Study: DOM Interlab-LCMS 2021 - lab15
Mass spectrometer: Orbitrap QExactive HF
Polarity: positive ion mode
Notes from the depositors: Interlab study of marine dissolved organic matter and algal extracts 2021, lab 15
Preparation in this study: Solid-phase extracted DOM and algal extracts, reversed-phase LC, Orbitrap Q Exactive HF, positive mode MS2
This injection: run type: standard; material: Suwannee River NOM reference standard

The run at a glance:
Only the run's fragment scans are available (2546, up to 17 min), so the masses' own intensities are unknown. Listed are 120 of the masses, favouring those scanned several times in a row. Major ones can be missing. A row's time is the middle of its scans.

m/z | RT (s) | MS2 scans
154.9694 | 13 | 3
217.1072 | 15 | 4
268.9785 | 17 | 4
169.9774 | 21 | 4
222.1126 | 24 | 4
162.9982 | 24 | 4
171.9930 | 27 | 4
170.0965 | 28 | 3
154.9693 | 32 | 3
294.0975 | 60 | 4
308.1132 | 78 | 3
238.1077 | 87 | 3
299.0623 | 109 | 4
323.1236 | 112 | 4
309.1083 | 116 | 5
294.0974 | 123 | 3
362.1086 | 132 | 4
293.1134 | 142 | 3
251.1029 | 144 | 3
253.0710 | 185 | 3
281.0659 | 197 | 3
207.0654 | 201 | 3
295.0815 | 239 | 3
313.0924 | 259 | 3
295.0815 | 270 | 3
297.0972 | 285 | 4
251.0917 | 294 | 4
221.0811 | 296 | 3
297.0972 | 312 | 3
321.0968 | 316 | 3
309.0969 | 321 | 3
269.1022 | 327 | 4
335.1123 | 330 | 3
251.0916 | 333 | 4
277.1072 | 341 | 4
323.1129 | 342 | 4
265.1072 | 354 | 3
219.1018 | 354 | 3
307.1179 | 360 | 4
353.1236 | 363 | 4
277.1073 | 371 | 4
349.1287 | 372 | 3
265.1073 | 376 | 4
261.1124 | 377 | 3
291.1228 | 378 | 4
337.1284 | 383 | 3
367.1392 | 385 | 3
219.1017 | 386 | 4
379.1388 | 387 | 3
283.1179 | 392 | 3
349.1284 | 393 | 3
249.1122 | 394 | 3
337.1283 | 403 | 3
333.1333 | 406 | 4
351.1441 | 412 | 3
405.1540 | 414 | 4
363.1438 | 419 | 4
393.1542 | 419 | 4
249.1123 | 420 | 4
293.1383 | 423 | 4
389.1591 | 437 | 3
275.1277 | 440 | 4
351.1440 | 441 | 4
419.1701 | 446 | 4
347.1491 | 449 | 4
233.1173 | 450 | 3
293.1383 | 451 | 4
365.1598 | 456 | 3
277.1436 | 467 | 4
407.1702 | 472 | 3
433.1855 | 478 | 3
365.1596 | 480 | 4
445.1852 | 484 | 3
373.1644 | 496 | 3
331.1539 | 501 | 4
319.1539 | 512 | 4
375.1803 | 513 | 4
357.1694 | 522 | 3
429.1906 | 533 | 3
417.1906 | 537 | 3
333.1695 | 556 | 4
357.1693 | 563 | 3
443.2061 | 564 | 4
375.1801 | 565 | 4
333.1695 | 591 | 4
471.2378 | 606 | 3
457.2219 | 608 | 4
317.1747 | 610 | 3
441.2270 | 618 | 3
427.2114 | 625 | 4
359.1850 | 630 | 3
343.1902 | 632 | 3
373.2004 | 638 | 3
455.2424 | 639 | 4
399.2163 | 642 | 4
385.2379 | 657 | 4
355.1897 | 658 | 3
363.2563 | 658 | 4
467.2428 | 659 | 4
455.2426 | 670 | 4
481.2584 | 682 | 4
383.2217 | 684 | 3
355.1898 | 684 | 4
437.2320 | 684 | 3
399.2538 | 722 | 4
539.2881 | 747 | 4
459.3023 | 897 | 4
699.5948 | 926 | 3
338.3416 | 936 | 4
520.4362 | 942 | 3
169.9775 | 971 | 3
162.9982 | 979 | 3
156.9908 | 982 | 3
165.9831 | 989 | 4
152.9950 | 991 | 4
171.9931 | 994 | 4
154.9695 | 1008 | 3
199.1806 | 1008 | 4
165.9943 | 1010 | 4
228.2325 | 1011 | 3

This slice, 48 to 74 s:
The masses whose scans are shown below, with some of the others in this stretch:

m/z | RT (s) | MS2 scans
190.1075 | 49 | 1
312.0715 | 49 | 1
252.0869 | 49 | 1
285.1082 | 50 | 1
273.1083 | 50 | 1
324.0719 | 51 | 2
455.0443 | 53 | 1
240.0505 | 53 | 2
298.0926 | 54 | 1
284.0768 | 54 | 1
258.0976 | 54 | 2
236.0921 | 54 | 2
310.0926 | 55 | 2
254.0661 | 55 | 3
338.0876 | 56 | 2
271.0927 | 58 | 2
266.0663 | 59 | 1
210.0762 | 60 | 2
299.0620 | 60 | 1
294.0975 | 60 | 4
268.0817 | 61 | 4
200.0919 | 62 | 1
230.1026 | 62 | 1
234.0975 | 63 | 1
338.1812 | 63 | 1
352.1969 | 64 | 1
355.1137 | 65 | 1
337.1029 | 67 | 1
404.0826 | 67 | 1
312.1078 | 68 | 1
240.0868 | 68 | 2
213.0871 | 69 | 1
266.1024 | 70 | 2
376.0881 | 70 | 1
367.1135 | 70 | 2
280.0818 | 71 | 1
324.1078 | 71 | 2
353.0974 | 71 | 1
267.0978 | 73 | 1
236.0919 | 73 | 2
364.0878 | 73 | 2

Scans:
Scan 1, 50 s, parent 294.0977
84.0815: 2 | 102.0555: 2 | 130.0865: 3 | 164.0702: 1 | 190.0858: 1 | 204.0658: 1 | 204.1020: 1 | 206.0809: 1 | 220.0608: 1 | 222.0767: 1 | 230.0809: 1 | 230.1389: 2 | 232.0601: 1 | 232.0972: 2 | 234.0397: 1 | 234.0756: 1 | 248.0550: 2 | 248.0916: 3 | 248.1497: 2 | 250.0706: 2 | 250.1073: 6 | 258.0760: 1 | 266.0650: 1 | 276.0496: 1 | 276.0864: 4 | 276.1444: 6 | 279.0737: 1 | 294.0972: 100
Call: Ion formula probably C14H16NO6+.

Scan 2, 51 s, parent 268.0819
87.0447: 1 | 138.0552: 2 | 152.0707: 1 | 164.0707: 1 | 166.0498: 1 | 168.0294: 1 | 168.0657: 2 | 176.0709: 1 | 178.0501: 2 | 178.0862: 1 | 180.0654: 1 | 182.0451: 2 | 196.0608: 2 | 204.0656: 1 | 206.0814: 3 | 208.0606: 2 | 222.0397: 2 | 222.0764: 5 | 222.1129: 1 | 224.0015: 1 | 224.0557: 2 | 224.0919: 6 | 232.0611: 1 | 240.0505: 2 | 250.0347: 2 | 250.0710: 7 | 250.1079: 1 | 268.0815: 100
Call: Ion formula C12H14NO6+; adduct and structure open.
Peak formulas, by exact mass: 87.0447 = C4H7O2+ (C8H7NO4 lost) | 138.0552 = C7H8NO2+ (C5H6O4 lost) | 152.0707 = C8H10NO2+ (C4H4O4 lost) | 164.0707 = C9H10NO2+ (C3H4O4 lost) | 166.0498 = C8H8NO3+ (C4H6O3 lost) | 168.0294 = C7H6NO4+ (C5H8O2 lost) | 168.0657 = C8H10NO3+ (C4H4O3 lost) | 176.0709 = C10H10NO2+ (C2H4O4 lost) | 178.0501 = C9H8NO3+ (C3H6O3 lost) | 178.0862 = C10H12NO2+ (C2H2O4 lost) | 180.0654 = C9H10NO3+ (C3H4O3 lost) | 182.0451 = C8H8NO4+ (C4H6O2 lost) | 196.0608 = C9H10NO4+ (C3H4O2 lost) | 204.0656 = C11H10NO3+ (CH2O2 + H2O lost) | 206.0814 = C11H12NO3+ (CH2O3 lost) | 208.0606 = C10H10NO4+ (C2H4O2 lost) | 222.0397 = C10H8NO5+ (C2H6O lost) | 222.0764 = C11H12NO4+ (CH2O2 lost) | 224.0557 = C10H10NO5+ (C2H4O lost) | 224.0919 = C11H14NO4+ (CO2 lost) | 232.0611 = C12H10NO4+ (2 H2O lost) | 240.0505 = C10H10NO6+ (C2H4 lost) | 268.0815 = C12H14NO6+ (precursor)

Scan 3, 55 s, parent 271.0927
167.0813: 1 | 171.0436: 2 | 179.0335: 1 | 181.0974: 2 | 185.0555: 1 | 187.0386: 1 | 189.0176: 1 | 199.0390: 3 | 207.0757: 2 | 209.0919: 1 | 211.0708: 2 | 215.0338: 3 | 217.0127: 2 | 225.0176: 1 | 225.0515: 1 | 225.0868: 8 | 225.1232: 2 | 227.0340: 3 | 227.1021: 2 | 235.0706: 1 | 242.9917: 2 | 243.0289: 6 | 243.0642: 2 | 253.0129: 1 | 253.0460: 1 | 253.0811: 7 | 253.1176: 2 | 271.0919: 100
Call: Losses from the precursor: C2H6O to 225.0515.

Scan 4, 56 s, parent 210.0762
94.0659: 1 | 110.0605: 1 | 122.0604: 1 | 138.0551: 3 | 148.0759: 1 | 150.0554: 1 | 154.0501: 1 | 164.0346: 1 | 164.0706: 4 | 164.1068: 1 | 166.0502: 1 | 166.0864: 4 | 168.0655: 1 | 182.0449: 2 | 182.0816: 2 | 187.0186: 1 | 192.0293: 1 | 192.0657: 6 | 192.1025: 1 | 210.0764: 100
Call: Ion C10H12NO4+, likely [M+H]+ of C10H11NO4; structure open.
Peak formulas, by exact mass: 94.0659 = C6H8N+ (C4H4O4 lost) | 110.0605 = C6H8NO+ (C4H4O3 lost) | 122.0604 = C7H8NO+ (C3H4O3 lost) | 138.0551 = C7H8NO2+ (C3H4O2 lost) | 148.0759 = C9H10NO+ (CH2O3 lost) | 150.0554 = C8H8NO2+ (C2H4O2 lost) | 154.0501 = C7H8NO3+ (C3H4O lost) | 164.0346 = C8H6NO3+ (C2H6O lost) | 164.0706 = C9H10NO2+ (CH2O2 lost) | 166.0502 = C8H8NO3+ (C2H4O lost) | 166.0864 = C9H12NO2+ (CO2 lost) | 168.0655 = C8H10NO3+ (C2H2O lost) | 182.0449 = C8H8NO4+ (C2H4 lost) | 182.0816 = C9H12NO3+ (CO lost) | 192.0657 = C10H10NO3+ (H2O lost) | 210.0764 = C10H12NO4+ (precursor)

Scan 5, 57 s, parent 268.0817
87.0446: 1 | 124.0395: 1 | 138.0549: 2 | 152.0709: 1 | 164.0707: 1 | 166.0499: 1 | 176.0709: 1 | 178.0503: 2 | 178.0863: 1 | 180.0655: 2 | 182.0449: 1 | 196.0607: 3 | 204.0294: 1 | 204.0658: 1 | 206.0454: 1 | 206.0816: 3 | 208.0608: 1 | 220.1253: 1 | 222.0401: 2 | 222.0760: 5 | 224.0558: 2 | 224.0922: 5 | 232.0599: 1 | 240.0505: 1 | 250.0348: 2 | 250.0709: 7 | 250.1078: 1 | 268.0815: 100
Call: Ion formula C12H14NO6+; adduct and structure open.
Peak formulas, by exact mass: 87.0446 = C4H7O2+ (C8H7NO4 lost) | 124.0395 = C6H6NO2+ (C6H8O4 lost) | 138.0549 = C7H8NO2+ (C5H6O4 lost) | 152.0709 = C8H10NO2+ (C4H4O4 lost) | 164.0707 = C9H10NO2+ (C3H4O4 lost) | 166.0499 = C8H8NO3+ (C4H6O3 lost) | 176.0709 = C10H10NO2+ (C2H4O4 lost) | 178.0503 = C9H8NO3+ (C3H6O3 lost) | 178.0863 = C10H12NO2+ (C2H2O4 lost) | 180.0655 = C9H10NO3+ (C3H4O3 lost) | 182.0449 = C8H8NO4+ (C4H6O2 lost) | 196.0607 = C9H10NO4+ (C3H4O2 lost) | 204.0294 = C10H6NO4+ | 204.0658 = C11H10NO3+ (CH2O2 + H2O lost) | 206.0454 = C10H8NO4+ (C2H6O2 lost) | 206.0816 = C11H12NO3+ (CH2O3 lost) | 208.0608 = C10H10NO4+ (C2H4O2 lost) | 222.0401 = C10H8NO5+ (C2H6O lost) | 224.0558 = C10H10NO5+ (C2H4O lost) | 224.0922 = C11H14NO4+ (CO2 lost) | 240.0505 = C10H10NO6+ (C2H4 lost) | 268.0815 = C12H14NO6+ (precursor)

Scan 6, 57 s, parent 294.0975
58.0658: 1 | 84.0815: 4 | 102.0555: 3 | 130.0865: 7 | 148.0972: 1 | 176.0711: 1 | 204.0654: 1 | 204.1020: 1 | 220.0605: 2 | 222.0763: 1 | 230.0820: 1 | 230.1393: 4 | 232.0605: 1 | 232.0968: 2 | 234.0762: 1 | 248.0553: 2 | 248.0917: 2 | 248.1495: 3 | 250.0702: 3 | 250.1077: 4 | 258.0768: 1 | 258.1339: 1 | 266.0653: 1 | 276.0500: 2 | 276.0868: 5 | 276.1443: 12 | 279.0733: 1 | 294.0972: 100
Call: Ion formula probably C14H16NO6+.

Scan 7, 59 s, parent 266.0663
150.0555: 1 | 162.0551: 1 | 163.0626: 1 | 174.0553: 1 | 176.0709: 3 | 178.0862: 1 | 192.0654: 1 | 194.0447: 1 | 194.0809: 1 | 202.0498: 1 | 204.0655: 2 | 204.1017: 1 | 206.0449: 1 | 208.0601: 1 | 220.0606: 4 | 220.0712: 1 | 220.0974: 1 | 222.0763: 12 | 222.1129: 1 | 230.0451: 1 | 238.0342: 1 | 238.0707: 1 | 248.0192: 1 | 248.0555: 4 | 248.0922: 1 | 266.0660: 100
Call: Ion C12H12NO6+, likely [M+H]+ of C12H11NO6; structure open.
Peak formulas, by exact mass: 150.0555 = C8H8NO2+ (C4H4O4 lost) | 162.0551 = C9H8NO2+ (C3H4O4 lost) | 174.0553 = C10H8NO2+ (C2H4O4 lost) | 176.0709 = C10H10NO2+ (C2H2O4 lost) | 178.0862 = C10H12NO2+ (C2O4 lost) | 192.0654 = C10H10NO3+ (C2H2O3 lost) | 194.0447 = C9H8NO4+ (C3H4O2 lost) | 202.0498 = C11H8NO3+ (CH2O2 + H2O lost) | 204.0655 = C11H10NO3+ (CH2O3 lost) | 206.0449 = C10H8NO4+ (C2H4O2 lost) | 220.0606 = C11H10NO4+ (CH2O2 lost) | 222.0763 = C11H12NO4+ (CO2 lost) | 230.0451 = C12H8NO4+ (2 H2O lost) | 248.0555 = C12H10NO5+ (H2O lost) | 266.0660 = C12H12NO6+ (precursor)

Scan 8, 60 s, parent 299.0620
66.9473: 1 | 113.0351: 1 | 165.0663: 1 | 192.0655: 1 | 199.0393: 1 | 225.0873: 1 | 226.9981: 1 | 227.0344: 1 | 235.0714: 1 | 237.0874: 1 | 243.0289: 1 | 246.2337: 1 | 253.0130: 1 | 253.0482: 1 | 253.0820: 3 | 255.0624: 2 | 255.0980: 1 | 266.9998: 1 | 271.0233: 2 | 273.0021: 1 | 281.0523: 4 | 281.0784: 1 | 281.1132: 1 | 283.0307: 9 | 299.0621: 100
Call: Losses from the precursor: H2O to 281.0523. Small ions: 113.0351 C4H5N2O2+.

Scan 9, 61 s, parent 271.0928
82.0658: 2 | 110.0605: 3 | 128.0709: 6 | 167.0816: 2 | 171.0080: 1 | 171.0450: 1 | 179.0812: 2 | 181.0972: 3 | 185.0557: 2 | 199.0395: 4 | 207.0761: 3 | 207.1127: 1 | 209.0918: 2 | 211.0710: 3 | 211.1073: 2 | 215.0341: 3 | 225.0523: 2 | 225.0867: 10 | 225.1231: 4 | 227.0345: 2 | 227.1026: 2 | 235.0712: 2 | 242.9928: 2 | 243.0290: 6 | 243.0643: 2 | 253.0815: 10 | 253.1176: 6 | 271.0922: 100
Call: Ion formula probably C11H15N2O6+.

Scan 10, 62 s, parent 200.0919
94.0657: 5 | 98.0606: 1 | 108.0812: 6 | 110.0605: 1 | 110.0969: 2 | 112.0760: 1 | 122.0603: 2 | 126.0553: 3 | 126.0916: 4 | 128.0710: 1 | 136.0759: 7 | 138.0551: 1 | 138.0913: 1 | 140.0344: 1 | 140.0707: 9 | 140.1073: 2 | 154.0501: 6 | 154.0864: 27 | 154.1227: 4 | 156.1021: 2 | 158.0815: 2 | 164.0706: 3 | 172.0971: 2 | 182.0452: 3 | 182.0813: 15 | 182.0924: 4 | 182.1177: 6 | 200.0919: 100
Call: Ion formula C9H14NO4+; adduct and structure open.
Peak formulas, by exact mass: 94.0657 = C6H8N+ (C3H6O4 lost) | 98.0606 = C5H8NO+ (C4H6O3 lost) | 108.0812 = C7H10N+ (C2H4O4 lost) | 110.0605 = C6H8NO+ (C3H6O3 lost) | 110.0969 = C7H12N+ (C2H2O4 lost) | 112.0760 = C6H10NO+ (C3H4O3 lost) | 122.0603 = C7H8NO+ (C2H6O3 lost) | 126.0553 = C6H8NO2+ (C3H6O2 lost) | 126.0916 = C7H12NO+ (C2H2O3 lost) | 128.0710 = C6H10NO2+ (C3H4O2 lost) | 136.0759 = C8H10NO+ (CH2O2 + H2O lost) | 138.0551 = C7H8NO2+ (C2H6O2 lost) | 138.0913 = C8H12NO+ (CH2O3 lost) | 140.0344 = C6H6NO3+ (C3H8O lost) | 140.0707 = C7H10NO2+ (C2H4O2 lost) | 154.0501 = C7H8NO3+ (C2H6O lost) | 154.0864 = C8H12NO2+ (CH2O2 lost) | 156.1021 = C8H14NO2+ (CO2 lost) | 158.0815 = C7H12NO3+ (C2H2O lost) | 164.0706 = C9H10NO2+ (2 H2O lost) | 172.0971 = C8H14NO3+ (CO lost) | 182.0813 = C9H12NO3+ (H2O lost) | 200.0919 = C9H14NO4+ (precursor)

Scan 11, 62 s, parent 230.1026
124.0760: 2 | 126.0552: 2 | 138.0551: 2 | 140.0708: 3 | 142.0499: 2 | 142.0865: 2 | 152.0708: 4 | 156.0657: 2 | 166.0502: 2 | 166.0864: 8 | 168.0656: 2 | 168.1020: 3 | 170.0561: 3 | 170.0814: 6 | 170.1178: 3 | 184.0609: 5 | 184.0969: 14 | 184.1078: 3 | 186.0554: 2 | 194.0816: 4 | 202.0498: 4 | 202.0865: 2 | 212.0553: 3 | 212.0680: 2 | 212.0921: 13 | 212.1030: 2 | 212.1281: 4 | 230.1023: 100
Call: Ion formula C10H16NO5+; adduct and structure open.
Peak formulas, by exact mass: 124.0760 = C7H10NO+ (C3H6O4 lost) | 126.0552 = C6H8NO2+ (C4H8O3 lost) | 138.0551 = C7H8NO2+ (C3H8O3 lost) | 140.0708 = C7H10NO2+ (C3H6O3 lost) | 142.0499 = C6H8NO3+ (C4H8O2 lost) | 142.0865 = C7H12NO2+ (C3H4O3 lost) | 152.0708 = C8H10NO2+ (C2H6O3 lost) | 156.0657 = C7H10NO3+ (C3H6O2 lost) | 166.0502 = C8H8NO3+ | 166.0864 = C9H12NO2+ (CH2O2 + H2O lost) | 168.0656 = C8H10NO3+ (C2H6O2 lost) | 168.1020 = C9H14NO2+ (CH2O3 lost) | 170.0814 = C8H12NO3+ (C2H4O2 lost) | 184.0609 = C8H10NO4+ (C2H6O lost) | 184.0969 = C9H14NO3+ (CH2O2 lost) | 194.0816 = C10H12NO3+ (2 H2O lost) | 212.0680 = C10H12O5+• | 212.0921 = C10H14NO4+ (H2O lost) | 230.1023 = C10H16NO5+ (precursor)

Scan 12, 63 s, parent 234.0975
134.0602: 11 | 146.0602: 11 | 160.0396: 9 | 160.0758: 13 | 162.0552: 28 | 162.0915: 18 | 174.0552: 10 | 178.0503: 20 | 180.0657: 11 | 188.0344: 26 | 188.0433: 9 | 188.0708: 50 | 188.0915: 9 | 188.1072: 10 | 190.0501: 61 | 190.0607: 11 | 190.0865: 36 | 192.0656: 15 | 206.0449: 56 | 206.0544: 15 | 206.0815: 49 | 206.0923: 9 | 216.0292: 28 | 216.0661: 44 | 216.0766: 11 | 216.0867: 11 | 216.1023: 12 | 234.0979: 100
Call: Losses from the precursor: H2O to 216.0867, 3 H2O to 180.0657.

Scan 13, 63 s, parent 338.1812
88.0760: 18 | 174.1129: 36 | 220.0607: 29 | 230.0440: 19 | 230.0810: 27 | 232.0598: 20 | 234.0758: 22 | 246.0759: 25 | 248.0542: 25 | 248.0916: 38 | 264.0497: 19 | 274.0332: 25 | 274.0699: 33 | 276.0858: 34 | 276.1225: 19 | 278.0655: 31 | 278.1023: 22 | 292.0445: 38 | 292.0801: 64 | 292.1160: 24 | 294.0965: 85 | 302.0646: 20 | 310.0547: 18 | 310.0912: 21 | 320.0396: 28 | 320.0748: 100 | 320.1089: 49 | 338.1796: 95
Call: Ion formula C14H28NO8+; adduct and structure open. A better scan would help confirm this.

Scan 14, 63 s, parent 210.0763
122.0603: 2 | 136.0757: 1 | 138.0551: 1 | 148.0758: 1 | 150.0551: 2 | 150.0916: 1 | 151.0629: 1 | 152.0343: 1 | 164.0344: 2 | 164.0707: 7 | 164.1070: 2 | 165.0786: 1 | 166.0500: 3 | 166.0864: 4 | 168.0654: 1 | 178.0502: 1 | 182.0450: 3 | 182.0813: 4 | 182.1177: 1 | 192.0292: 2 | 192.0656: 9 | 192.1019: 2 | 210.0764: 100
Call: Ion formula C10H12NO4+; adduct and structure open.
Peak formulas, by exact mass: 122.0603 = C7H8NO+ (C3H4O3 lost) | 136.0757 = C8H10NO+ (C2H2O3 lost) | 138.0551 = C7H8NO2+ (C3H4O2 lost) | 148.0758 = C9H10NO+ (CH2O3 lost) | 150.0551 = C8H8NO2+ (C2H4O2 lost) | 152.0343 = C7H6NO3+ (C3H6O lost) | 164.0344 = C8H6NO3+ (C2H6O lost) | 164.0707 = C9H10NO2+ (CH2O2 lost) | 166.0500 = C8H8NO3+ (C2H4O lost) | 166.0864 = C9H12NO2+ (CO2 lost) | 168.0654 = C8H10NO3+ (C2H2O lost) | 178.0502 = C9H8NO3+ (CH4O lost) | 182.0450 = C8H8NO4+ (C2H4 lost) | 182.0813 = C9H12NO3+ (CO lost) | 192.0656 = C10H10NO3+ (H2O lost) | 210.0764 = C10H12NO4+ (precursor)

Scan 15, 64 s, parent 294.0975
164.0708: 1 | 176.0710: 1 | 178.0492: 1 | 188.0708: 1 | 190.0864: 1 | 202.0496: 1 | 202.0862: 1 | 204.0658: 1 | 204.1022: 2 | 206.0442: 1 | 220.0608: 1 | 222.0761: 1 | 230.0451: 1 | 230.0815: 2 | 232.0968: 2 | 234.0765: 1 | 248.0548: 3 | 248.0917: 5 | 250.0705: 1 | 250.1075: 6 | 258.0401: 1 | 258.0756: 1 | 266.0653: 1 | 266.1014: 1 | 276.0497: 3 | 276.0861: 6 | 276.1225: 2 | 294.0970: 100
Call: Ion C14H16NO6+, likely [M+H]+ of C14H15NO6; structure open.

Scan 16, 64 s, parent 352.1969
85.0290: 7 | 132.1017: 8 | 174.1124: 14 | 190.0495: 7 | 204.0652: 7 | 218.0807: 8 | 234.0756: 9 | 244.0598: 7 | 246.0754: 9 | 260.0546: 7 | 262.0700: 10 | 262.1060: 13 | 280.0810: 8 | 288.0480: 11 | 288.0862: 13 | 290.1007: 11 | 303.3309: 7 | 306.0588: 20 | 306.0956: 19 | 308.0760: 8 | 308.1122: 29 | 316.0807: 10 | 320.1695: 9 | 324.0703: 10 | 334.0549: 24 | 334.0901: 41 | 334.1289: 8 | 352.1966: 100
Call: Ion formula C15H30NO8+; adduct and structure open. A better scan would help confirm this.

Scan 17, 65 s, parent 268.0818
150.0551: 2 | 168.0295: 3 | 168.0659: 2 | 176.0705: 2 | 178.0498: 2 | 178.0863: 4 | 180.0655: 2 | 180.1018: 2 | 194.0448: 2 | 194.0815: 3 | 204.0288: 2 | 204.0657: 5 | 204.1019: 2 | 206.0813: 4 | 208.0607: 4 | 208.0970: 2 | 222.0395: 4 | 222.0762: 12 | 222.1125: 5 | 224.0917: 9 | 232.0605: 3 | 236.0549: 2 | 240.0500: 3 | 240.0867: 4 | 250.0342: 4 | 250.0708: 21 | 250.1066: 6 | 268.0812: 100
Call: Ion formula C12H14NO6+; adduct and structure open. Possibly formed in the source.
Peak formulas, by exact mass: 150.0551 = C8H8NO2+ (C4H6O4 lost) | 168.0295 = C7H6NO4+ (C5H8O2 lost) | 168.0659 = C8H10NO3+ (C4H4O3 lost) | 176.0705 = C10H10NO2+ (C2H4O4 lost) | 178.0498 = C9H8NO3+ (C3H6O3 lost) | 178.0863 = C10H12NO2+ (C2H2O4 lost) | 180.0655 = C9H10NO3+ (C3H4O3 lost) | 180.1018 = C10H14NO2+ (C2O4 lost) | 194.0448 = C9H8NO4+ (C3H6O2 lost) | 194.0815 = C10H12NO3+ (C2H2O3 lost) | 204.0657 = C11H10NO3+ (CH2O2 + H2O lost) | 206.0813 = C11H12NO3+ (CH2O3 lost) | 208.0607 = C10H10NO4+ (C2H4O2 lost) | 222.0762 = C11H12NO4+ (CH2O2 lost) | 224.0917 = C11H14NO4+ (CO2 lost) | 232.0605 = C12H10NO4+ (2 H2O lost) | 240.0867 = C11H14NO5+ (CO lost) | 268.0812 = C12H14NO6+ (precursor)

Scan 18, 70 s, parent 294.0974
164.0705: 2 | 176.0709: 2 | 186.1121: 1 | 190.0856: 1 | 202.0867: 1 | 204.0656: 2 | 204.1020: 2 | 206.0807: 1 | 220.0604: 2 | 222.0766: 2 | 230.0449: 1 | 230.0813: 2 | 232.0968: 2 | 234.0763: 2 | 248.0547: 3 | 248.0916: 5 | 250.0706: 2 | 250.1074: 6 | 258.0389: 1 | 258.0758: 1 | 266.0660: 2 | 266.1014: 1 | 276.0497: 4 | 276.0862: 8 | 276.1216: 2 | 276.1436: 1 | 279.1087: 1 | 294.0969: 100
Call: Ion C14H16NO6+, likely [M+H]+ of C14H15NO6; structure open.

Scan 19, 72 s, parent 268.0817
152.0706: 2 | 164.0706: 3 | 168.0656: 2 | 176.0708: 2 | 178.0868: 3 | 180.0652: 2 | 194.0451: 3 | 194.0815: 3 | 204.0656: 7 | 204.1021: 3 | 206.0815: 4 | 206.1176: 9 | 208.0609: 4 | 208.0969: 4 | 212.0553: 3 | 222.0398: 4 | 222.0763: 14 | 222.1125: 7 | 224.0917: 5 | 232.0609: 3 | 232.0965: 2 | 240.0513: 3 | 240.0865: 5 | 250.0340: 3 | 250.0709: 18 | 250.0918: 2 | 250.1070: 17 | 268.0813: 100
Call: Ion formula C12H14NO6+; adduct and structure open. Possibly formed in the source.

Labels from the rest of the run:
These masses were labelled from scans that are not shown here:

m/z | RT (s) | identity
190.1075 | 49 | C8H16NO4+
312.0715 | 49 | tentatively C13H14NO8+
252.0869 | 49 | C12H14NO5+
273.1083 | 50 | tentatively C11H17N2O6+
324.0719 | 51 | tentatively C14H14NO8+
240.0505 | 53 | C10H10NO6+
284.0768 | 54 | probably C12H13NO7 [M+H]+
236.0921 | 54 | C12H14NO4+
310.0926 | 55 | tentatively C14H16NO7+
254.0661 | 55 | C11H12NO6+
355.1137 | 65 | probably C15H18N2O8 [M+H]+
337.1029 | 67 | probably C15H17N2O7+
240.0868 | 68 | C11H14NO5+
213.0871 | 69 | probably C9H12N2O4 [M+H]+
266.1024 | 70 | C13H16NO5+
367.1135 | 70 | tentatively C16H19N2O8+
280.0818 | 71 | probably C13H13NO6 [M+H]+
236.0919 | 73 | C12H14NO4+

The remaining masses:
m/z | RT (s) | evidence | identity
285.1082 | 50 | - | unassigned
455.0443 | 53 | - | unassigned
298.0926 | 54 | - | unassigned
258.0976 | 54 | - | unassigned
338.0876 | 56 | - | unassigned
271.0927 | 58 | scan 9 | tentatively C11H15N2O6+
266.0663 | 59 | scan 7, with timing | probably [M+H-H2O]+ of the molecule that gives 284.0768 (C12H13NO7)
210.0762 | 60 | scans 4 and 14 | probably C10H11NO4 [M+H]+
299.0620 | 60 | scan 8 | unassigned
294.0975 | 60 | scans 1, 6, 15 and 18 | probably C14H15NO6 [M+H]+
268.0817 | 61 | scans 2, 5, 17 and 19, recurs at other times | C12H14NO6+ (perhaps background, or a peak's tail)
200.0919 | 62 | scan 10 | C9H14NO4+
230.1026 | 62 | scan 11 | C10H16NO5+
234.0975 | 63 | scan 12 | unassigned
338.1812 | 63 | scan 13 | probably C14H28NO8+
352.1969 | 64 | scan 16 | probably C15H30NO8+
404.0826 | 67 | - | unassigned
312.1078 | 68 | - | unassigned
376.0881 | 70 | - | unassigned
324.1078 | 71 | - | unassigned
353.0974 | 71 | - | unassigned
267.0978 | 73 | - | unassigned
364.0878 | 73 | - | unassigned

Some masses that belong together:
- At 54 s, 2 masses probably come from one molecule, C12H13NO7: 284.0768 [M+H]+ and 266.0663 [M+H-H2O]+.